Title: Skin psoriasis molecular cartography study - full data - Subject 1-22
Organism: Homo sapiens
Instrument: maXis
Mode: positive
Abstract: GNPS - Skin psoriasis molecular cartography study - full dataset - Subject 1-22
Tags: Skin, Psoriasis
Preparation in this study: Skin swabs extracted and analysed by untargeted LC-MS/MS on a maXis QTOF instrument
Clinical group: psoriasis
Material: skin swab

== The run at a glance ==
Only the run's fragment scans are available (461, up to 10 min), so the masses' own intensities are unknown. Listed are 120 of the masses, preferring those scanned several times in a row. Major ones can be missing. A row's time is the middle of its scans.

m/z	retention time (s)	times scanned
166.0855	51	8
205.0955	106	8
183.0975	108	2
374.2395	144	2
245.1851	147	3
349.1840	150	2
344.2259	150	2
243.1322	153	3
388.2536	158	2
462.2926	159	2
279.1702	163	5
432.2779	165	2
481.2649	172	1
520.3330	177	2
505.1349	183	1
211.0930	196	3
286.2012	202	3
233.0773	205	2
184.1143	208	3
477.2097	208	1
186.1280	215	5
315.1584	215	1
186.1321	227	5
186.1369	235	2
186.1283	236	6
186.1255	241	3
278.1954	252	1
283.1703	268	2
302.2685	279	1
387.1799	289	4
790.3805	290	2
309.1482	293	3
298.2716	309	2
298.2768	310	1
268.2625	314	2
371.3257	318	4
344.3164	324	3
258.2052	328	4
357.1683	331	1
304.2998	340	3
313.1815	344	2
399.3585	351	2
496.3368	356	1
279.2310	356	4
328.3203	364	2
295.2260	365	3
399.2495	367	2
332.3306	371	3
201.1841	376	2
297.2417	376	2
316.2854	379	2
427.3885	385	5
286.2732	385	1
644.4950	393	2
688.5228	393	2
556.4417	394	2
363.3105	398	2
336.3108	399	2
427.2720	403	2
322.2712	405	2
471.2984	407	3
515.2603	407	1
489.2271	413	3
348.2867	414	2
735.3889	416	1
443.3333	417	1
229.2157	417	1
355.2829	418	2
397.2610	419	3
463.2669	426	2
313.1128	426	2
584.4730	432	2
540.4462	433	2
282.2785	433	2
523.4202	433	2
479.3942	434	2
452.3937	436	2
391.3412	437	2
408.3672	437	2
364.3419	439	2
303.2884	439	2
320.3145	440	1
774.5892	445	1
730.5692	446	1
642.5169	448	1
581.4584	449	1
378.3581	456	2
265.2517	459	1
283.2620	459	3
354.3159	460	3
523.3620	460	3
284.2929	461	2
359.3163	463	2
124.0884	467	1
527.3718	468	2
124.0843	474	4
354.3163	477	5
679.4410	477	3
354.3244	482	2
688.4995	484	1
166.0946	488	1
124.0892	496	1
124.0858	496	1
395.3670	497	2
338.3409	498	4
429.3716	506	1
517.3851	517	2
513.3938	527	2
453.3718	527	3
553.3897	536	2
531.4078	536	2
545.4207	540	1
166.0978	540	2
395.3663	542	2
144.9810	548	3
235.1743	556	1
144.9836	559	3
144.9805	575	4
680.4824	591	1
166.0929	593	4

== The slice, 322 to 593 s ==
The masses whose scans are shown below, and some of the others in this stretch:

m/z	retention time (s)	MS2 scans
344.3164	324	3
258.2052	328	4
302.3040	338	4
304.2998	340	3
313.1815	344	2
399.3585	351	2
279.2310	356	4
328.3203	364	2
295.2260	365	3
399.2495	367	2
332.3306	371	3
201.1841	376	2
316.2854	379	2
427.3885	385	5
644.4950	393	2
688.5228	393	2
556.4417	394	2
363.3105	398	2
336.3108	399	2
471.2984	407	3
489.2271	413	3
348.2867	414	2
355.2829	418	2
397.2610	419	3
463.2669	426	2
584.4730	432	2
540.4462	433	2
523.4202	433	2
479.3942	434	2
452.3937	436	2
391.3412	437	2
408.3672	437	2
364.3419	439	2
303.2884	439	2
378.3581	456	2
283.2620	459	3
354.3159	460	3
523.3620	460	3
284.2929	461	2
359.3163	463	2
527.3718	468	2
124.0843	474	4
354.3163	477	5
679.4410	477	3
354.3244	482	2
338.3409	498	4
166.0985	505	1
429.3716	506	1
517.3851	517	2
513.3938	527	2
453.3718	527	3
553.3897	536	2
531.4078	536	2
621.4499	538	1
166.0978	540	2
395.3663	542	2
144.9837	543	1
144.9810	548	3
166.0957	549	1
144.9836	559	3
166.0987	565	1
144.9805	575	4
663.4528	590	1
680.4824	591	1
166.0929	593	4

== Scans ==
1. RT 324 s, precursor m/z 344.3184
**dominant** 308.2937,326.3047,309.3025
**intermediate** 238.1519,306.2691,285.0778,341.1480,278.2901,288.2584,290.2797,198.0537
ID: Composition C20H42NO3+; not identified further. A better scan would help confirm this.
Peak assignments: 326.3047 C20H40NO2+ (H2O lost); 308.2937 C20H38NO+ (2 H2O lost)

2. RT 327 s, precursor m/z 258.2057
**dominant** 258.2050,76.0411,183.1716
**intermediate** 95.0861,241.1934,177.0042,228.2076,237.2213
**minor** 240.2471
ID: Composition C14H28NO3+; not identified further. A better scan would help confirm this.

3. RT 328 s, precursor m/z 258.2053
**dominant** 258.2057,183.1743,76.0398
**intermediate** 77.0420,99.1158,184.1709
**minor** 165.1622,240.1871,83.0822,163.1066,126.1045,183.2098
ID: Tentatively N-Lauroylglycine, CCCCCCCCCCCC(=O)NCC(=O)O or a related isomer (C14H27NO3, [M+H]+).
Peak assignments: 258.2057 C14H28NO3+ precursor; 183.2098 C13H27+ (CHNO3 lost); 183.1743 C12H23O+ (C2H5NO2 lost); 99.1158 C7H15+ (C7H13NO3 lost); 76.0398 C2H6NO2+ (C12H22O lost)

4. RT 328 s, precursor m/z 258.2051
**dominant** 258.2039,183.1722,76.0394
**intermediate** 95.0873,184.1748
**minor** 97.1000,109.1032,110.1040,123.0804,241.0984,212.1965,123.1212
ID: Composition C14H28NO3+; not identified further. A better scan would help confirm this.

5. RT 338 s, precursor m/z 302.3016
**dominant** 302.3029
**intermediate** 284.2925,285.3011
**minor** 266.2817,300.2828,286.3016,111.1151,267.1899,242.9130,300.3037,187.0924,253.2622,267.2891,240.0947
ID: Mass differences fit H2O to 284.2925, 2 H2O to 266.2817.

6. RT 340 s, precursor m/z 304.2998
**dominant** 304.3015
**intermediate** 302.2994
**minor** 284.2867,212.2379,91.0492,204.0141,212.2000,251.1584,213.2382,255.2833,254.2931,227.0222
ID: Tentative composition C21H38N+.

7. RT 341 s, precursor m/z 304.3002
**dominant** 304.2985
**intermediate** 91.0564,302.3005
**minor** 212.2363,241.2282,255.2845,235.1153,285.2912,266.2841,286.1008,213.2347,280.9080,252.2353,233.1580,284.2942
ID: Composition C21H38N+; not identified further. A better scan would help confirm this.

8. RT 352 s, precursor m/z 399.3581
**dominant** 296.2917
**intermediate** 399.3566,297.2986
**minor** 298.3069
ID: Composition C23H47N2O3+; not identified further. A better scan would help confirm this. Some main peaks are unassigned, so the spectrum may be mixed.

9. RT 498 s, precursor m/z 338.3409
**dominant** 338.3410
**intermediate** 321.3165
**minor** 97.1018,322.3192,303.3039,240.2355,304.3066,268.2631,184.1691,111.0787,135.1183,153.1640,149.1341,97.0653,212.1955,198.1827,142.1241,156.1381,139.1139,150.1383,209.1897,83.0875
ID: A weak lead: FA 22:1 amide, C22H43NO, [M+H]+.
Peak assignments: 338.3410 C22H44NO+ precursor; 321.3165 C22H41O+ (NH3 lost); 303.3039 C22H39+ (H2O + NH3 lost); 268.2631 C17H34NO+ (C5H10 lost); 209.1897 C14H25O+ (C8H19N lost); 184.1691 C11H22NO+ (C11H22 lost); 156.1381 C9H18NO+ (C13H26 lost); 153.1640 C11H21+ (C11H23NO lost); 97.1018 C7H13+; 97.0653 C6H9O+

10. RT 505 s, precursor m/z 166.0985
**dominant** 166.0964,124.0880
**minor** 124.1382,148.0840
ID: Tentative composition C8H12N3O+. A better scan would help confirm this.

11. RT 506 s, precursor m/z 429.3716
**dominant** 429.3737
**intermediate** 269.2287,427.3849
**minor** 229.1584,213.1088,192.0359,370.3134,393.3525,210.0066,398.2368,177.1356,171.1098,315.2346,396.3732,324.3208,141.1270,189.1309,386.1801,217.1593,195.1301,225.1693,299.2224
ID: Tentative composition C29H49O2+.

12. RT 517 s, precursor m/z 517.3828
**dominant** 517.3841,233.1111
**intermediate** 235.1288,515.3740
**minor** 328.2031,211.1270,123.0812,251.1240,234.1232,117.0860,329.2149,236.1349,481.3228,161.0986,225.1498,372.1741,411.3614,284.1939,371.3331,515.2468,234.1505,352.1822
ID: Tentative composition C30H54NaO5+. A better scan would help confirm this.

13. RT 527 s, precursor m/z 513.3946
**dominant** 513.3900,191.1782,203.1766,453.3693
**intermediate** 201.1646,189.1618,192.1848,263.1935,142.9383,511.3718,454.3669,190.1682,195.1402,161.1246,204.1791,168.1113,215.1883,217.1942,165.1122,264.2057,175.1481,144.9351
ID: Composition C33H53O4+; not identified further.

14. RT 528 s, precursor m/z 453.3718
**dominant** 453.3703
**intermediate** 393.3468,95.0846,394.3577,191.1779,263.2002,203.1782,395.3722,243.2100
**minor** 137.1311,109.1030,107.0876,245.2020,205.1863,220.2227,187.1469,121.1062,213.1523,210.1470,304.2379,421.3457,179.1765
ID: Composition C31H49O2+; not identified further.

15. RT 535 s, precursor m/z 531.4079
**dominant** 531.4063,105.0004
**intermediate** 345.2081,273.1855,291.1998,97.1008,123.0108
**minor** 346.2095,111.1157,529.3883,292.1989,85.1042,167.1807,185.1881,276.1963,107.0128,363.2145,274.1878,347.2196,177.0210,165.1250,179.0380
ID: [M+H]+ of C30H58O5S; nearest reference S(CCC(=O)OCCCCCCCCCCCC)CCC(=O)OCCCCCCC(O)CCCCC, or a close isomer. Branching and double-bond position are not determined by this spectrum.
Peak assignments: 531.4063 C30H59O5S+ precursor; 345.2081 C18H33O4S+ (C12H26O lost); 291.1998 C15H31O3S+; 273.1855 C18H25O2+; 177.0210 C6H9O4S+; 123.0108 C3H7O3S+; 111.1157 C8H15+; 105.0004 C3H5O2S+; 97.1008 C7H13+

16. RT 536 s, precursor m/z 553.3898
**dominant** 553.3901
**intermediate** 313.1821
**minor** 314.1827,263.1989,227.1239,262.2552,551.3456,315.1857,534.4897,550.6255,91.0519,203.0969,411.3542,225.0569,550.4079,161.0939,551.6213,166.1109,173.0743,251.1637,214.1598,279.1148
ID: Comes out with scan 15, and the two masses fit one molecule, C30H58O5S, as [M+H]+ there and [M+Na]+ here. From this scan alone: Tentative composition C33H54NaO5+. A better scan would help confirm this.

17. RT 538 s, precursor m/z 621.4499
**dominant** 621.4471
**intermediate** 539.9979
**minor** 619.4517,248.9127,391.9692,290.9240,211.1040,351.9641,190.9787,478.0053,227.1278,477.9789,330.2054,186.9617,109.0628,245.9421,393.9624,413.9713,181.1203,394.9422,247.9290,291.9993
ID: Tentative composition C38H62NaO5+. Another ion of the same compound would help confirm this.

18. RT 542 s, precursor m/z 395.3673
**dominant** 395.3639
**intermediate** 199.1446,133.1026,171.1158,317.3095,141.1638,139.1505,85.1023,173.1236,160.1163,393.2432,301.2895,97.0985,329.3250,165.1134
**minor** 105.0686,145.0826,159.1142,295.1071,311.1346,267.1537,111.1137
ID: Tentative composition C27H48Na+. A better scan would help confirm this.

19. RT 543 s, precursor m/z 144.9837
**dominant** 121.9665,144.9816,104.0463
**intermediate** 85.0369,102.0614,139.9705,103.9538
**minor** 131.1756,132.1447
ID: Tentative composition C5H2N2NaS+. A better scan would help confirm this. Some main peaks are unassigned, so the spectrum may be mixed.

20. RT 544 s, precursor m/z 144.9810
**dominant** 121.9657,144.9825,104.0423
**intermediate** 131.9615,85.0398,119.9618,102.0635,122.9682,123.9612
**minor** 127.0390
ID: Likely inorganic or metal-containing ion.

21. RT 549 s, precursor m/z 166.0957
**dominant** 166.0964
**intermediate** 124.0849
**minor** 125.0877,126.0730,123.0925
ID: Tentative composition C6H13N3NaO+. A better scan would help confirm this.
Peak assignments: 166.0964 C6H13N3NaO+ precursor; 124.0849 C4H11N3Na+ (C2H2O lost)

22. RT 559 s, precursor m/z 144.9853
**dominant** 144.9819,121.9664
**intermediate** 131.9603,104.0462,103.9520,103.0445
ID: Tentative composition C5H2N2NaS+. Some main peaks are unassigned, so the spectrum may be mixed.

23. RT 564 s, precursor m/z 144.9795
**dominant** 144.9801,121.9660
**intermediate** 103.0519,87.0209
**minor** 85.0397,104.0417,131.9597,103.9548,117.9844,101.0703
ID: No confident match or formula.

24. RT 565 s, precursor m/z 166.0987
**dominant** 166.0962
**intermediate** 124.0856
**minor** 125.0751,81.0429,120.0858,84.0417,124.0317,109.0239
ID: Tentative composition C8H12N3O+. A better scan would help confirm this.
Peak assignments: 166.0962 C8H12N3O+ precursor; 124.0856 C6H10N3+ (C2H2O lost)

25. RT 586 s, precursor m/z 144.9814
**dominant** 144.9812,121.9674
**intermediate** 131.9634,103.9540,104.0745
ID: Tentative composition C2H7ClO3P+. A better scan would help confirm this. Some main peaks are unassigned, so the spectrum may be mixed.

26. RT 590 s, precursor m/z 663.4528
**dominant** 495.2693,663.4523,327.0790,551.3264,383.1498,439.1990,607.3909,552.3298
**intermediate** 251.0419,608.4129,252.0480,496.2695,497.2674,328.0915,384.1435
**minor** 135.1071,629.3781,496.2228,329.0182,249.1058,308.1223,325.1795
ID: Tentatively Tris(2,4-di-tert-butylphenyl)phosphate, CC(C)(C)c1ccc(OP(=O)(Oc2ccc(C(C)(C)C)cc2C(C)(C)C)Oc2ccc(C(C)(C)C)cc2C(C)(C)C)c(C(C)(C)C)c1 or a related isomer (C42H63O4P, [M+H]+).

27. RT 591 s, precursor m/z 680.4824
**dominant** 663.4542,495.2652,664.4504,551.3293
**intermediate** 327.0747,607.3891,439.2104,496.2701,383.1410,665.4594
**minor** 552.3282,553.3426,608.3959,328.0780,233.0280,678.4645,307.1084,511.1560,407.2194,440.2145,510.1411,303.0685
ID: Comes out with scan 26, and together they fit one molecule, C42H63O4P, as [M+H]+ there and [M+NH4]+ here. So this ion is probably C42H67NO4P+.
Peak assignments: 664.4504 C41H63NO4P+ (CH4 lost); 663.4542 C42H64O4P+ (NH3 lost); 607.3891 C38H56O4P+ (C4H11N lost); 553.3426 C34H50O4P+ (C8H17N lost); 551.3293 C34H48O4P+ (C8H19N lost); 495.2652 C30H40O4P+ (C12H27N lost); 383.1410 C22H24O4P+; 307.1084 C16H20O4P+

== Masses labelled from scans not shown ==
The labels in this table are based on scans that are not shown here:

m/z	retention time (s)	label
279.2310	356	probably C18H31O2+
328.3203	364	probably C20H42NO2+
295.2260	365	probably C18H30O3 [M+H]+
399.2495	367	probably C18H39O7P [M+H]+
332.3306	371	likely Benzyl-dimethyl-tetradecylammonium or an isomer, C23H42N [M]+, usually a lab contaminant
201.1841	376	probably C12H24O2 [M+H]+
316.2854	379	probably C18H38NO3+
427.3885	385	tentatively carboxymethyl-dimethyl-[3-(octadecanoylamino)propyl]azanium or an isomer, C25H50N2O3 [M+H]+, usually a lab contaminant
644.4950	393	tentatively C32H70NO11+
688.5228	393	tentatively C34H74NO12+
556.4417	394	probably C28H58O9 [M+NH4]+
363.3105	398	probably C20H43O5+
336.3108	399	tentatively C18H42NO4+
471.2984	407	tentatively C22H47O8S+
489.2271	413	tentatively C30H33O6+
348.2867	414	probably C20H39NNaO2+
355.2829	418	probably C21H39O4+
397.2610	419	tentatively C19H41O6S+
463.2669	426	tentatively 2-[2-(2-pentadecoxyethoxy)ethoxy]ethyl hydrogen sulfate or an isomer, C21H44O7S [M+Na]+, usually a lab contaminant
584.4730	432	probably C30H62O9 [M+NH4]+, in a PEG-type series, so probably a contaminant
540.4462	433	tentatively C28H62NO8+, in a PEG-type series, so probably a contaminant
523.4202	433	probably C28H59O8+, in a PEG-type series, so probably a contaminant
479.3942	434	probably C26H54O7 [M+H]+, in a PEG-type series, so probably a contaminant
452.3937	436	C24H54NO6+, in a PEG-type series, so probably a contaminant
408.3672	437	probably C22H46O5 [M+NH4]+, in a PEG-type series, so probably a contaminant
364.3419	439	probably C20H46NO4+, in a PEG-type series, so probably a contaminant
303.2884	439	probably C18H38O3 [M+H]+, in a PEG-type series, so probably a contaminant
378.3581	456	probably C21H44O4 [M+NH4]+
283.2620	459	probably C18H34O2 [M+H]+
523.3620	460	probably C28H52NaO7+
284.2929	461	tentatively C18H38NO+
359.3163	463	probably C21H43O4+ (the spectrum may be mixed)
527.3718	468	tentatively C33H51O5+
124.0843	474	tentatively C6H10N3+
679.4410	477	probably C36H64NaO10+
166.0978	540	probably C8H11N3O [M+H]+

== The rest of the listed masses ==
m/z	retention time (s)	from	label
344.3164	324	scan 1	probably C20H42NO3+
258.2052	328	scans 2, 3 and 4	tentatively N-Lauroylglycine or an isomer, C14H27NO3 [M+H]+
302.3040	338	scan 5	unlabelled
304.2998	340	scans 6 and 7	tentatively C21H38N+
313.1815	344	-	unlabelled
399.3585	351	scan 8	probably C23H47N2O3+ (the spectrum may be mixed)
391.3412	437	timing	probably [M+H]+ of the molecule that gives 408.3672 (C22H46O5), in a PEG-type series, so probably a contaminant
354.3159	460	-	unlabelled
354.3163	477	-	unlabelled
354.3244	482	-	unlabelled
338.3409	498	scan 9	tentatively FA 22:1 amide, C22H43NO [M+H]+, usually a lab contaminant
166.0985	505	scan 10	tentatively C8H12N3O+
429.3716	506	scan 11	tentatively C29H49O2+
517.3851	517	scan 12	tentatively C30H54NaO5+
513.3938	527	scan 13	probably C33H53O4+
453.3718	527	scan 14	probably C31H49O2+
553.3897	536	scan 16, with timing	tentatively C33H54NaO5+, though it may just be [M+Na]+ of the molecule that gives 531.4078 (tentatively CCCCCCCCCCCCOC(=O)CCSCCC(=O)OCCCCCCC(O)CCCCC or an isomer), usually a lab contaminant
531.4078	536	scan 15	tentatively CCCCCCCCCCCCOC(=O)CCSCCC(=O)OCCCCCCC(O)CCCCC or an isomer, C30H58O5S [M+H]+, usually a lab contaminant
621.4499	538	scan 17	tentatively C38H62NaO5+
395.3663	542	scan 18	tentatively C27H48Na+
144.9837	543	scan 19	tentatively C5H2N2NaS+ (the spectrum may be mixed)
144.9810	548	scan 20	probably an inorganic or metal-containing ion
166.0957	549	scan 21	tentatively C6H13N3NaO+
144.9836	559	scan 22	tentatively C5H2N2NaS+ (the spectrum may be mixed)
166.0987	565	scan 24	tentatively C8H12N3O+
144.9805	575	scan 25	tentatively C2H7ClO3P+ (the spectrum may be mixed)
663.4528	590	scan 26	tentatively Tris(2,4-di-tert-butylphenyl)phosphate or an isomer, C42H63O4P [M+H]+, usually a lab contaminant
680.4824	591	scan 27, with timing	probably [M+NH4]+ of the molecule that gives 663.4528 (tentatively Tris(2,4-di-tert-butylphenyl)phosphate or an isomer), usually a lab contaminant
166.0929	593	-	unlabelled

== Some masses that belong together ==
- At 437 s, 2 masses probably come from one molecule, C22H46O5, in a PEG-type series, so probably a contaminant: 408.3672 [M+NH4]+ and 391.3412 [M+H]+.
- At 590 s, 2 masses probably come from one molecule, tentatively Tris(2,4-di-tert-butylphenyl)phosphate or an isomer (C42H63O4P), usually a lab contaminant: 663.4528 [M+H]+ and 680.4824 [M+NH4]+.